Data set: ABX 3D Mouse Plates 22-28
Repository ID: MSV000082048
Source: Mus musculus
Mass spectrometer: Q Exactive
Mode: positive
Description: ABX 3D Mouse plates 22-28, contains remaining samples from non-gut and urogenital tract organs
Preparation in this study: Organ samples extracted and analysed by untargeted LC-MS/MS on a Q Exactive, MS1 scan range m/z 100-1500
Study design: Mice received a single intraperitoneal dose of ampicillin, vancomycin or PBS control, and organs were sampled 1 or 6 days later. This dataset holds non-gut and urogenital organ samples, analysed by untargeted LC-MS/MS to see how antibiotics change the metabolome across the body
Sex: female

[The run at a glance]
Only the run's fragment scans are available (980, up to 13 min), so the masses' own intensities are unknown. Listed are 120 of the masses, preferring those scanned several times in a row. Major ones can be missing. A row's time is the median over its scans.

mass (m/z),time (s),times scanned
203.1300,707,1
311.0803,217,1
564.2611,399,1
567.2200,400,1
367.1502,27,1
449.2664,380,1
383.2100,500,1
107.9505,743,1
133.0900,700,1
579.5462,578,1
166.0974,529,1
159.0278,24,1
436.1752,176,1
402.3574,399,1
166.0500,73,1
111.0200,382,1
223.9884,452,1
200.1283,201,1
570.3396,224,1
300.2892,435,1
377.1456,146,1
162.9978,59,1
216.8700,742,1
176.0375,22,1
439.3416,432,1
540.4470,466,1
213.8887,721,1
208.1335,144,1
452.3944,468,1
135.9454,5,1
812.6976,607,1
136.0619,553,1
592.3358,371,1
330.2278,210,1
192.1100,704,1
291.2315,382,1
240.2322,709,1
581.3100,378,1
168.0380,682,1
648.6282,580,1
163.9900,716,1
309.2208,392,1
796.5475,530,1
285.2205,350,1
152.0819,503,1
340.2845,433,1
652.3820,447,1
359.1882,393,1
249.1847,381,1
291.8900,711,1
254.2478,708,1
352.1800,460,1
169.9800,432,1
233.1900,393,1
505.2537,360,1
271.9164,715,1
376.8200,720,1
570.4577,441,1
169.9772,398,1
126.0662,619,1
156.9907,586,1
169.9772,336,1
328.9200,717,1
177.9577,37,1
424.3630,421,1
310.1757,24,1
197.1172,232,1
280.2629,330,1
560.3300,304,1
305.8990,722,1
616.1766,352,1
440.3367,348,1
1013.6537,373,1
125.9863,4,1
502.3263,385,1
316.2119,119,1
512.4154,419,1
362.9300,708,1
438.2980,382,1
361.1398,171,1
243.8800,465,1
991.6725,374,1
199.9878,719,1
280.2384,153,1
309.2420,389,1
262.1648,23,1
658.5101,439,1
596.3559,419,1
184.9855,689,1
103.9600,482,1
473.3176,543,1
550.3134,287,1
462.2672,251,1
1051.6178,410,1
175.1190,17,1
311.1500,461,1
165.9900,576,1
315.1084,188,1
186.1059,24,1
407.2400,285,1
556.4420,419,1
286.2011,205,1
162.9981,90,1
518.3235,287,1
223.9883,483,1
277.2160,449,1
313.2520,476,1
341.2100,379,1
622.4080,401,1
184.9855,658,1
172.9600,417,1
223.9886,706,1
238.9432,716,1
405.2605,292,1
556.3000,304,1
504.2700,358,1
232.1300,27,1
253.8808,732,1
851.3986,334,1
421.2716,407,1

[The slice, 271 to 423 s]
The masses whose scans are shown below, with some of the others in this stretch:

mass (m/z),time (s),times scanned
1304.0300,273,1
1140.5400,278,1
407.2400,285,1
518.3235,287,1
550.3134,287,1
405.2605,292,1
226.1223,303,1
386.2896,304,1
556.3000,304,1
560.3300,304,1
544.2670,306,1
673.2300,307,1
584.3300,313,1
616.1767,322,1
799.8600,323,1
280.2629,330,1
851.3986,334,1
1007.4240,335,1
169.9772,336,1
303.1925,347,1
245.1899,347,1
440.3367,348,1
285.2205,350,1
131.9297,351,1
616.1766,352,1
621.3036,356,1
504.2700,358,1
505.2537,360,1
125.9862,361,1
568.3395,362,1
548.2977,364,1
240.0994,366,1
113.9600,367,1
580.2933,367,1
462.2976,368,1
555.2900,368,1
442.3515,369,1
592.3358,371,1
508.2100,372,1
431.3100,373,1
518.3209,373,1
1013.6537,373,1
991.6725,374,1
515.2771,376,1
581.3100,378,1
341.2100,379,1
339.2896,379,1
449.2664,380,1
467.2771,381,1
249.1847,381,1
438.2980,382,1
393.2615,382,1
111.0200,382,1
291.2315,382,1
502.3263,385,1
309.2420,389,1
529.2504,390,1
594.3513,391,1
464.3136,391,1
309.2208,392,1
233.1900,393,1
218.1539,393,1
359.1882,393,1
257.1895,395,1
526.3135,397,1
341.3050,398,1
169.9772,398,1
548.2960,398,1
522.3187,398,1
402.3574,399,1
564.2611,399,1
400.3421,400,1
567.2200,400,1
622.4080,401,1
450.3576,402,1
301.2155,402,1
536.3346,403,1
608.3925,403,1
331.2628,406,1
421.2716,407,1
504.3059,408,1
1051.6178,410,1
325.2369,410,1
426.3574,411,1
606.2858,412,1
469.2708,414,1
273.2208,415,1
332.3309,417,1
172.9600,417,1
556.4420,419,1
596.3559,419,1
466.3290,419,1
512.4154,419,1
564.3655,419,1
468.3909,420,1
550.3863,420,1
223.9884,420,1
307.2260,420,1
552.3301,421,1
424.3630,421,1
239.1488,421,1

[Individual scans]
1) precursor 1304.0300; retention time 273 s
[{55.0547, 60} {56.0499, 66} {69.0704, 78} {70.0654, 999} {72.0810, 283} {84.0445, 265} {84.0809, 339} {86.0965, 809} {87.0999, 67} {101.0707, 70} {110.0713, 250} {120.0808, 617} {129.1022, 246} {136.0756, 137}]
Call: Fragments with one fitting formula: 120.0808 C8H10N+, 86.0965 C5H12N+, 84.0809 C5H10N+, 72.0810 C4H10N+, 70.0654 C4H8N+. Often a marker: 120.0808 (phenylalanine immonium), 86.0965 (leucine or isoleucine immonium), 84.0809 (lysine or pipecolate immonium); isomers are possible.

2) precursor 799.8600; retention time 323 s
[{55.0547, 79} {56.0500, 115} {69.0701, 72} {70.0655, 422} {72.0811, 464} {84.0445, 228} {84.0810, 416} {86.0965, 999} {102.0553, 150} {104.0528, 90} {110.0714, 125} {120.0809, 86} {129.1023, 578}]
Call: Fragments with one fitting formula: 129.1023 C6H13N2O+, 86.0965 C5H12N+, 84.0810 C5H10N+, 72.0811 C4H10N+, 70.0655 C4H8N+. Often a marker: 86.0965 (leucine or isoleucine immonium), 84.0810 (lysine or pipecolate immonium), 70.0655 (proline immonium); isomers are possible.

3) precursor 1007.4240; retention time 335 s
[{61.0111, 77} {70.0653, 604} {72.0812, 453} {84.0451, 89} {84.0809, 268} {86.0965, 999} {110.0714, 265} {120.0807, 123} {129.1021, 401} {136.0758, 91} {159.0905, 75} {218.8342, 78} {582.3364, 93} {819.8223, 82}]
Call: Fragments with one fitting formula: 129.1021 C6H13N2O+, 86.0965 C5H12N+, 84.0809 C5H10N+, 72.0812 C4H10N+, 70.0653 C4H8N+. Often a marker: 86.0965 (leucine or isoleucine immonium), 84.0809 (lysine or pipecolate immonium), 70.0653 (proline immonium); isomers are possible.

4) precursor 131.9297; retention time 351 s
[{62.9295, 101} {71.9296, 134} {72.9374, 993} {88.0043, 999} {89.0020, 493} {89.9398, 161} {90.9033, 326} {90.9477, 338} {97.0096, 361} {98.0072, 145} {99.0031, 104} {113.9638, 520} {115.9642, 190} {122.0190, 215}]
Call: Probably not a sample metabolite as such: iron adduct ion, FeC2H3NCl+.

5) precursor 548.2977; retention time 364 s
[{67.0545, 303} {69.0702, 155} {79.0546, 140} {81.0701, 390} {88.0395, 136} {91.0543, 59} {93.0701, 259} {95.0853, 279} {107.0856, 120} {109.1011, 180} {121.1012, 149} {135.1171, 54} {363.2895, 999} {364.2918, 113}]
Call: Tentatively the lipid LPS 20:3 (C26H46NO9P, [M+H]+).

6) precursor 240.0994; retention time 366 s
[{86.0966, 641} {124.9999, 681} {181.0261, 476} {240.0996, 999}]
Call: Losses from the precursor: C3H9N to 181.0261. Assigned product ions: 181.0261 C5H10O5P+, 124.9999 C2H6O4P+, 86.0966 C5H12N+. Tentatively C[N+](C)(C)CCOP(=O)(O)OCCC=O or a related isomer (C8H19NO5P, [M]+).

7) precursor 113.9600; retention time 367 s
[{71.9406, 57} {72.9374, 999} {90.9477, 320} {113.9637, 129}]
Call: Reads as inorganic or metal-containing ion.

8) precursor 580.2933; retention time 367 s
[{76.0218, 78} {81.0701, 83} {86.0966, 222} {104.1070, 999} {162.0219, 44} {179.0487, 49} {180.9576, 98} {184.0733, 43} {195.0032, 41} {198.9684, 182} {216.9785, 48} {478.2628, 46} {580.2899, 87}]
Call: Fragments with one fitting formula: 104.1070 C5H14NO+, 86.0966 C5H12N+, 81.0701 C6H9+. Often a marker: 104.1070 (choline); isomers are possible.

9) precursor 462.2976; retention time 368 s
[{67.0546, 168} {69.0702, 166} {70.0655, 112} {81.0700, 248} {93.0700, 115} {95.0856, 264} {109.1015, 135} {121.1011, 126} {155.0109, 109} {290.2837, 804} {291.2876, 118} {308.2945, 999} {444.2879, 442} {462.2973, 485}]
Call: Losses from the precursor: H2O to 444.2879. Probably LPE O-18:3, C23H44NO6P, as [M+H]+.

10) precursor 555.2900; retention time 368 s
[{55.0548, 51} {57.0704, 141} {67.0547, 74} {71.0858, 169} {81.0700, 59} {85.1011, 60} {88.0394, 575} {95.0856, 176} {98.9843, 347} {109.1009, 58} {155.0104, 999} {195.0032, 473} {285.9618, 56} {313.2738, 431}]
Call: Tentatively the lipid LPI 16:0 (C25H49O12P, [M+H-H2O]+).

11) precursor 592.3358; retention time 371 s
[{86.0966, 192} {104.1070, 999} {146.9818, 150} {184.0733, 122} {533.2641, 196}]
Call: Losses from the precursor: C3H9N to 533.2641. Assigned product ions: 533.2641 C27H43NaO7P+, 146.9818 C2H5NaO4P+, 104.1070 C5H14NO+, 86.0966 C5H12N+. Probably LPC 22:5, C30H52NO7P, as [M+Na]+.

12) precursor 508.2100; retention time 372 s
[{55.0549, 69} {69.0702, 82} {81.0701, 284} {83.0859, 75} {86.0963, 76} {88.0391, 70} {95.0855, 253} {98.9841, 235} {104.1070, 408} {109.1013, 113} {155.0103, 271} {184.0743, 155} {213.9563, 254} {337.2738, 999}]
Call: Fragments with one fitting formula: 109.1013 C8H13+, 104.1070 C5H14NO+, 95.0855 C7H11+, 81.0701 C6H9+, 69.0702 C5H9+. Often a marker: 104.1070 (choline); isomers are possible.

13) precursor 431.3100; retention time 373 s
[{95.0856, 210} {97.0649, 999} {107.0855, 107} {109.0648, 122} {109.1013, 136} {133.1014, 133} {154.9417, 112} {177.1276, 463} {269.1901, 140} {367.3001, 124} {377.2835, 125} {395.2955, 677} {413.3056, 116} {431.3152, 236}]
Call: Fragments with one fitting formula: 133.1014 C10H13+, 109.1013 C8H13+, 109.0648 C7H9O+, 97.0649 C6H9O+, 95.0856 C7H11+.

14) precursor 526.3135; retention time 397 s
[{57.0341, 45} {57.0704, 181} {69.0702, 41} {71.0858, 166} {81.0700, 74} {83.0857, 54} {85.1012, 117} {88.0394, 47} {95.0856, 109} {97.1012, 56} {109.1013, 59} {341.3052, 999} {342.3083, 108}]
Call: Ion formula C24H49NO9P+; adduct and structure open.

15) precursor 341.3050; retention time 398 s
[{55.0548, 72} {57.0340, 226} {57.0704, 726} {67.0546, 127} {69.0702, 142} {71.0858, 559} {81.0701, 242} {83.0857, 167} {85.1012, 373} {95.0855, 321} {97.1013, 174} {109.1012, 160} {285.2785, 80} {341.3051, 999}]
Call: Ion formula C21H41O3+; adduct and structure open. Likely class: Glycerolipids. May be an in-source fragment.

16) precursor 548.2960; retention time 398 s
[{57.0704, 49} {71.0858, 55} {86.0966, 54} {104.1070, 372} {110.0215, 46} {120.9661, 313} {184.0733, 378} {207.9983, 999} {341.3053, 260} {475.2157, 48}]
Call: Assigned product ions: 341.3053 C21H41O3+, 207.9983 C3H8NNaO6P+, 104.1070 C5H14NO+, 86.0966 C5H12N+, 71.0858 C5H11+, 57.0704 C4H9+. Probably LPS 18:0, C24H48NO9P, as [M+Na]+.

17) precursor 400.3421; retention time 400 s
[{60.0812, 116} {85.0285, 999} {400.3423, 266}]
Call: Ion formula C23H46NO4+; adduct and structure open.

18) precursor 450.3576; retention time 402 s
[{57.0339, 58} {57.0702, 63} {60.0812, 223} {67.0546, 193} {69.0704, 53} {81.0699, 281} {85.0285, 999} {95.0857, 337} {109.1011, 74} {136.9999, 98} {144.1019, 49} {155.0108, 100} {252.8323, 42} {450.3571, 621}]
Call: Peaks explained: 109.1011 C8H13+, 95.0857 C7H11+, 85.0285 C4H5O2+, 81.0699 C6H9+, 67.0546 C5H7+, 60.0812 C3H10N+. Ion formula C27H48NO4+; adduct and structure open.

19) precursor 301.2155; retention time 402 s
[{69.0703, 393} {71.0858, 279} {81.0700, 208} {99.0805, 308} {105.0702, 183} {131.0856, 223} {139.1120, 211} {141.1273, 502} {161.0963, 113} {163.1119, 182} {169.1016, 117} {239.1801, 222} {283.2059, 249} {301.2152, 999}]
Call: Ion formula C20H29O2+; adduct and structure open.

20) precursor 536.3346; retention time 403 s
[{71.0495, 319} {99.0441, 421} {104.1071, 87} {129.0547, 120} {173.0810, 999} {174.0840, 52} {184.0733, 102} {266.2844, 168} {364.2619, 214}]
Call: Ion formula C26H51NO8P+; adduct and structure open.

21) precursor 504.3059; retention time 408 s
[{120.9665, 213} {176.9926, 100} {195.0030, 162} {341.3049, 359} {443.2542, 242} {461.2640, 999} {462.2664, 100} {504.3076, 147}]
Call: LPE 18:0, C23H48NO7P, [M+Na]+ (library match). The spectrum gives chain length, not branching or attachment site.

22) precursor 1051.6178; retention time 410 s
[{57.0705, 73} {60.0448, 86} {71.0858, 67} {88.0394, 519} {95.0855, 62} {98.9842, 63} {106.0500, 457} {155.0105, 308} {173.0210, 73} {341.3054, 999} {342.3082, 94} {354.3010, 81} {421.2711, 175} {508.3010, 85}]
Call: Ion formula C48H97N2O18P2+; adduct and structure open.

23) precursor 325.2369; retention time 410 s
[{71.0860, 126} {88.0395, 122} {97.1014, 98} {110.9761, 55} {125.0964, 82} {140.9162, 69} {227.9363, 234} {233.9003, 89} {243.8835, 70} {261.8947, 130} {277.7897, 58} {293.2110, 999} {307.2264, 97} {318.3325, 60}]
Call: Likely formula C19H32O4 ([M+H]+, ion C19H33O4+).

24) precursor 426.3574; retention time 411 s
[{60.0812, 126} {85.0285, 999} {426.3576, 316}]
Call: Fragment formulas: 85.0285 C4H5O2+, 60.0812 C3H10N+. Ion formula C25H48NO4+; adduct and structure open.

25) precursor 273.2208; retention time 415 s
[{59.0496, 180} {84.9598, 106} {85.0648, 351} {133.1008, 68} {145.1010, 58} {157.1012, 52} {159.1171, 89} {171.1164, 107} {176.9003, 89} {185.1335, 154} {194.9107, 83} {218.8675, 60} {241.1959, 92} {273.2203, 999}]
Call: Peaks explained: 241.1959 C18H25+, 185.1335 C14H17+, 171.1164 C13H15+, 159.1171 C12H15+, 85.0648 C5H9O+, 59.0496 C3H7O+. Ion formula C19H29O+; adduct and structure open.

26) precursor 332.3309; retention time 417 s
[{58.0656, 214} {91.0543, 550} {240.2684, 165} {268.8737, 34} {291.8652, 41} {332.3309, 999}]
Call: [M]+ of C23H42N: Benzyl-dimethyl-tetradecylammonium, CCCCCCCCCCCCCC[N+](C)(C)Cc1ccccc1, or an isomer much like it.

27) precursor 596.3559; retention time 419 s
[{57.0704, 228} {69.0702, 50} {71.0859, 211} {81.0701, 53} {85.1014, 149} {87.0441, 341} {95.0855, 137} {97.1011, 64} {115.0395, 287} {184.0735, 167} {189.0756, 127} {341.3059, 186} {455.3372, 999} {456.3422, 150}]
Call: Ion formula C28H55NO10P+; adduct and structure open.

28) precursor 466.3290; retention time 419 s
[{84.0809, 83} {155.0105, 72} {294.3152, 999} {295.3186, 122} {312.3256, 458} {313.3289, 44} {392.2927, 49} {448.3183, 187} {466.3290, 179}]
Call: Peaks explained: 448.3183 C23H47NO5P+, 312.3256 C20H42NO+, 294.3152 C20H40N+, 84.0809 C5H10N+. Likely formula C23H48NO6P ([M+H]+, ion C23H49NO6P+).
Chance of each structure for C23H48NO6P [M+H]+:
- CCCCCCCCC=CCCCCCCCCNCCOP(=O)(O)OCC(O)CO (in silico) (9%)
- none of these (91%)

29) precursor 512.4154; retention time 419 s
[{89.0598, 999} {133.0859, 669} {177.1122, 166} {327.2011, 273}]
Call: Fragments: 327.2011 C14H31O8+, 177.1122 C8H17O4+, 133.0859 C6H13O3+, 89.0598 C4H9O2+. Likely formula C26H54O8 ([M+NH4]+, ion C26H58NO8+).

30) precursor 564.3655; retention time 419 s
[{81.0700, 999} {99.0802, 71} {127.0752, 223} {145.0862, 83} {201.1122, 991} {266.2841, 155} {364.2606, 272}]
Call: [M+H]+ of PE 23:1, C28H54NO8P.

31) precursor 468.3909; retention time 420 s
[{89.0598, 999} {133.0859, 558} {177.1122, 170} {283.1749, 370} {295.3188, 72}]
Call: Likely formula C24H50O7 ([M+NH4]+, ion C24H54NO7+).
Chance of each structure for C24H50O7 [M+NH4]+:
- Hexaethylene glycol monododecyl ether, CCCCCCCCCCCCOCCOCCOCCOCCOCCOCCO (15%)
- CCCCCCCCCCC(C)OCCOCCOCCOCCOCCOCCO (in silico) (5%)
- CCCCCCCC(CCCC)OCCOCCOCCOCCOCCOCCO (4%)
- none of these (76%)

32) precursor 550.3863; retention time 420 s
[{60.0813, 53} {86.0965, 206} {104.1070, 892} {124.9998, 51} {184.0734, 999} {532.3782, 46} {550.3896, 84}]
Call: Level 3: LPC 20:1 | C28H56NO7P | [M+H]+.

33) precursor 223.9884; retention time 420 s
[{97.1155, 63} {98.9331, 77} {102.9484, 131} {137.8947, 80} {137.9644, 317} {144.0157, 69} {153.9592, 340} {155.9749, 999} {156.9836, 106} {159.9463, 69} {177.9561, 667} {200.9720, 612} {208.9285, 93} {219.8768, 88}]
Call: Reads as inorganic or metal-containing ion.

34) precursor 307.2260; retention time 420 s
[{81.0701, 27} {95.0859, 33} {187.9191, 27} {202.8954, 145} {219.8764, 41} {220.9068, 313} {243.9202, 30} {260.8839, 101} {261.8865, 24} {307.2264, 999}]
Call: Ion formula probably C19H31O3+. A better scan would help confirm this.

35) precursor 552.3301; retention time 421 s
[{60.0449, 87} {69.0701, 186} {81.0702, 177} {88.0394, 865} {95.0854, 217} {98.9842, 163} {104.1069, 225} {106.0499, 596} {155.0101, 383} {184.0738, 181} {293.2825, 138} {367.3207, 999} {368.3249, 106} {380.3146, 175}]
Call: Tentatively the lipid LPS 20:1 (C26H50NO9P, [M+H]+).

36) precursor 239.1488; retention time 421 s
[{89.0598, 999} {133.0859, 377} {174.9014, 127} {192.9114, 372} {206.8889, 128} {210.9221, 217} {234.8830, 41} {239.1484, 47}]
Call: Ion formula C10H23O6+; adduct and structure open. May be an in-source fragment.

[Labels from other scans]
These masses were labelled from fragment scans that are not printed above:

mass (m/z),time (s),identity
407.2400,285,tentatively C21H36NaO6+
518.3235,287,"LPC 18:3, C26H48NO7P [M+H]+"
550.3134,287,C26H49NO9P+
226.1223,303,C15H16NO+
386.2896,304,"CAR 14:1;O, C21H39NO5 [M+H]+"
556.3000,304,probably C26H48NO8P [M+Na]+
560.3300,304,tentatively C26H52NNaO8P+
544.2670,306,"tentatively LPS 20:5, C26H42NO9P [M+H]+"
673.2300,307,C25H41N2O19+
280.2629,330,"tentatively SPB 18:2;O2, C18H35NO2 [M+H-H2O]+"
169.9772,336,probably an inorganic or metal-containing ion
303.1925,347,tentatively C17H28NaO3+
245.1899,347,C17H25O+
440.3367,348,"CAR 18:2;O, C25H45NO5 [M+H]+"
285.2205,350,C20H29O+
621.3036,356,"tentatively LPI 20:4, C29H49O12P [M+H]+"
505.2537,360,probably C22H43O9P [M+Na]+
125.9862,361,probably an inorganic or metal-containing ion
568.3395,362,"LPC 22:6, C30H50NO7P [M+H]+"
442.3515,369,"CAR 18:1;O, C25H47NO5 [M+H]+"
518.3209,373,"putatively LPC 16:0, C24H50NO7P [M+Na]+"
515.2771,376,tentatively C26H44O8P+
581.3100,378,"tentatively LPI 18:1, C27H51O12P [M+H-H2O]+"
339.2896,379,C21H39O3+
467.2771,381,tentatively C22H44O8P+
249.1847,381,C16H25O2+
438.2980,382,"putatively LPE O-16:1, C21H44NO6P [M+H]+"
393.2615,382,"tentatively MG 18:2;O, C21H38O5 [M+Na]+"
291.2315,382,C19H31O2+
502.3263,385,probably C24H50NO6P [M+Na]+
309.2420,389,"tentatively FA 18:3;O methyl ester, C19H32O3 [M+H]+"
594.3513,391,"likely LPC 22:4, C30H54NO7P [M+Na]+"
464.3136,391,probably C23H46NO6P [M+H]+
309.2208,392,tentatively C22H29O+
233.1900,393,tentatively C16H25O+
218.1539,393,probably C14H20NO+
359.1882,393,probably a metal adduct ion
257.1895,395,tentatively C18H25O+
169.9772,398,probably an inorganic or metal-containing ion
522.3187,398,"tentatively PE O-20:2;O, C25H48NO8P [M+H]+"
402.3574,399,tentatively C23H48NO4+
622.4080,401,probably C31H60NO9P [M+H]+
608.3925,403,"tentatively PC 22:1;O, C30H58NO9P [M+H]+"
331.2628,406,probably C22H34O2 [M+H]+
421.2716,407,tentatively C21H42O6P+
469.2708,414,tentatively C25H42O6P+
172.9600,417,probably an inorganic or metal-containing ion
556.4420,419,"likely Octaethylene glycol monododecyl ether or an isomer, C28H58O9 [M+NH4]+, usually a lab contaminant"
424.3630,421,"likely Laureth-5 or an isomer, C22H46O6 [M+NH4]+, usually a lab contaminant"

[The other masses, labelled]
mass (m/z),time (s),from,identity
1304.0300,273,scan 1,unknown
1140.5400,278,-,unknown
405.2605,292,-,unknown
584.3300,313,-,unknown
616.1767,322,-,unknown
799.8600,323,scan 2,unknown
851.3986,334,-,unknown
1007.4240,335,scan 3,unknown
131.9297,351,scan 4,probably an iron adduct ion
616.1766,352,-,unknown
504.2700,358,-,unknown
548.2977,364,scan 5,"tentatively LPS 20:3, C26H46NO9P [M+H]+"
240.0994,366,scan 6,"tentatively C[N+](C)(C)CCOP(=O)(O)OCCC=O or an isomer, C8H19NO5P [M]+"
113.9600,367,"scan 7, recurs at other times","probably an inorganic or metal-containing ion (perhaps background, or a peak's tail)"
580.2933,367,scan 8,unknown
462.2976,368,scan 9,"likely LPE O-18:3, C23H44NO6P [M+H]+"
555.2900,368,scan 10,"tentatively LPI 16:0, C25H49O12P [M+H-H2O]+"
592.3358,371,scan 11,"likely LPC 22:5, C30H52NO7P [M+Na]+"
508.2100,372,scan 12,unknown
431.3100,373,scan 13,unknown
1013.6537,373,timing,probably [2M+Na]+ of the molecule that gives 518.3209 (putatively LPC 16:0)
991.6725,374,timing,probably [2M+H]+ of the molecule that gives 518.3209 (putatively LPC 16:0)
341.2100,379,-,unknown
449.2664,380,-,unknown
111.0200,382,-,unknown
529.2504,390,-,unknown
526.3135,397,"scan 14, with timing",probably [M+H]+ of the molecule that gives 548.2960 (likely LPS 18:0)
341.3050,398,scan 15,C21H41O3+
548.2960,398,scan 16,"likely LPS 18:0, C24H48NO9P [M+Na]+"
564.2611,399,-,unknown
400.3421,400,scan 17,C23H46NO4+
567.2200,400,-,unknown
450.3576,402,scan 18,C27H48NO4+
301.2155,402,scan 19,C20H29O2+
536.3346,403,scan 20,C26H51NO8P+
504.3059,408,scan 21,"putatively LPE 18:0, C23H48NO7P [M+Na]+"
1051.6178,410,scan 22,C48H97N2O18P2+
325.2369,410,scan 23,probably C19H32O4 [M+H]+
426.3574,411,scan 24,C25H48NO4+
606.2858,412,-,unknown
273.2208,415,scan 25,C19H29O+
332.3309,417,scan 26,"Benzyl-dimethyl-tetradecylammonium or an isomer, C23H42N [M]+, usually a lab contaminant"
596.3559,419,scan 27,C28H55NO10P+
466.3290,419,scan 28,probably C23H48NO6P [M+H]+
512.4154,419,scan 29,"probably C26H54O8 [M+NH4]+, in a PEG-type series, so probably a contaminant"
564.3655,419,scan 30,"PE 23:1, C28H54NO8P [M+H]+"
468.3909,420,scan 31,"probably C24H50O7 [M+NH4]+, in a PEG-type series, so probably a contaminant"
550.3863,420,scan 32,"LPC 20:1, C28H56NO7P [M+H]+"
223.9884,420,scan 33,probably an inorganic or metal-containing ion
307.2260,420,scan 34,tentatively C19H31O3+
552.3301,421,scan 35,"tentatively LPS 20:1, C26H50NO9P [M+H]+"
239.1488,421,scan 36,C10H23O6+

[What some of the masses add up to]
- At 373 s, 3 masses probably come from one molecule, putatively LPC 16:0 (C24H50NO7P): 518.3209 [M+Na]+, 991.6725 [2M+H]+ and 1013.6537 [2M+Na]+.
- At 398 s, 2 masses probably come from one molecule, likely LPS 18:0 (C24H48NO9P): 548.2960 [M+Na]+ and 526.3135 [M+H]+.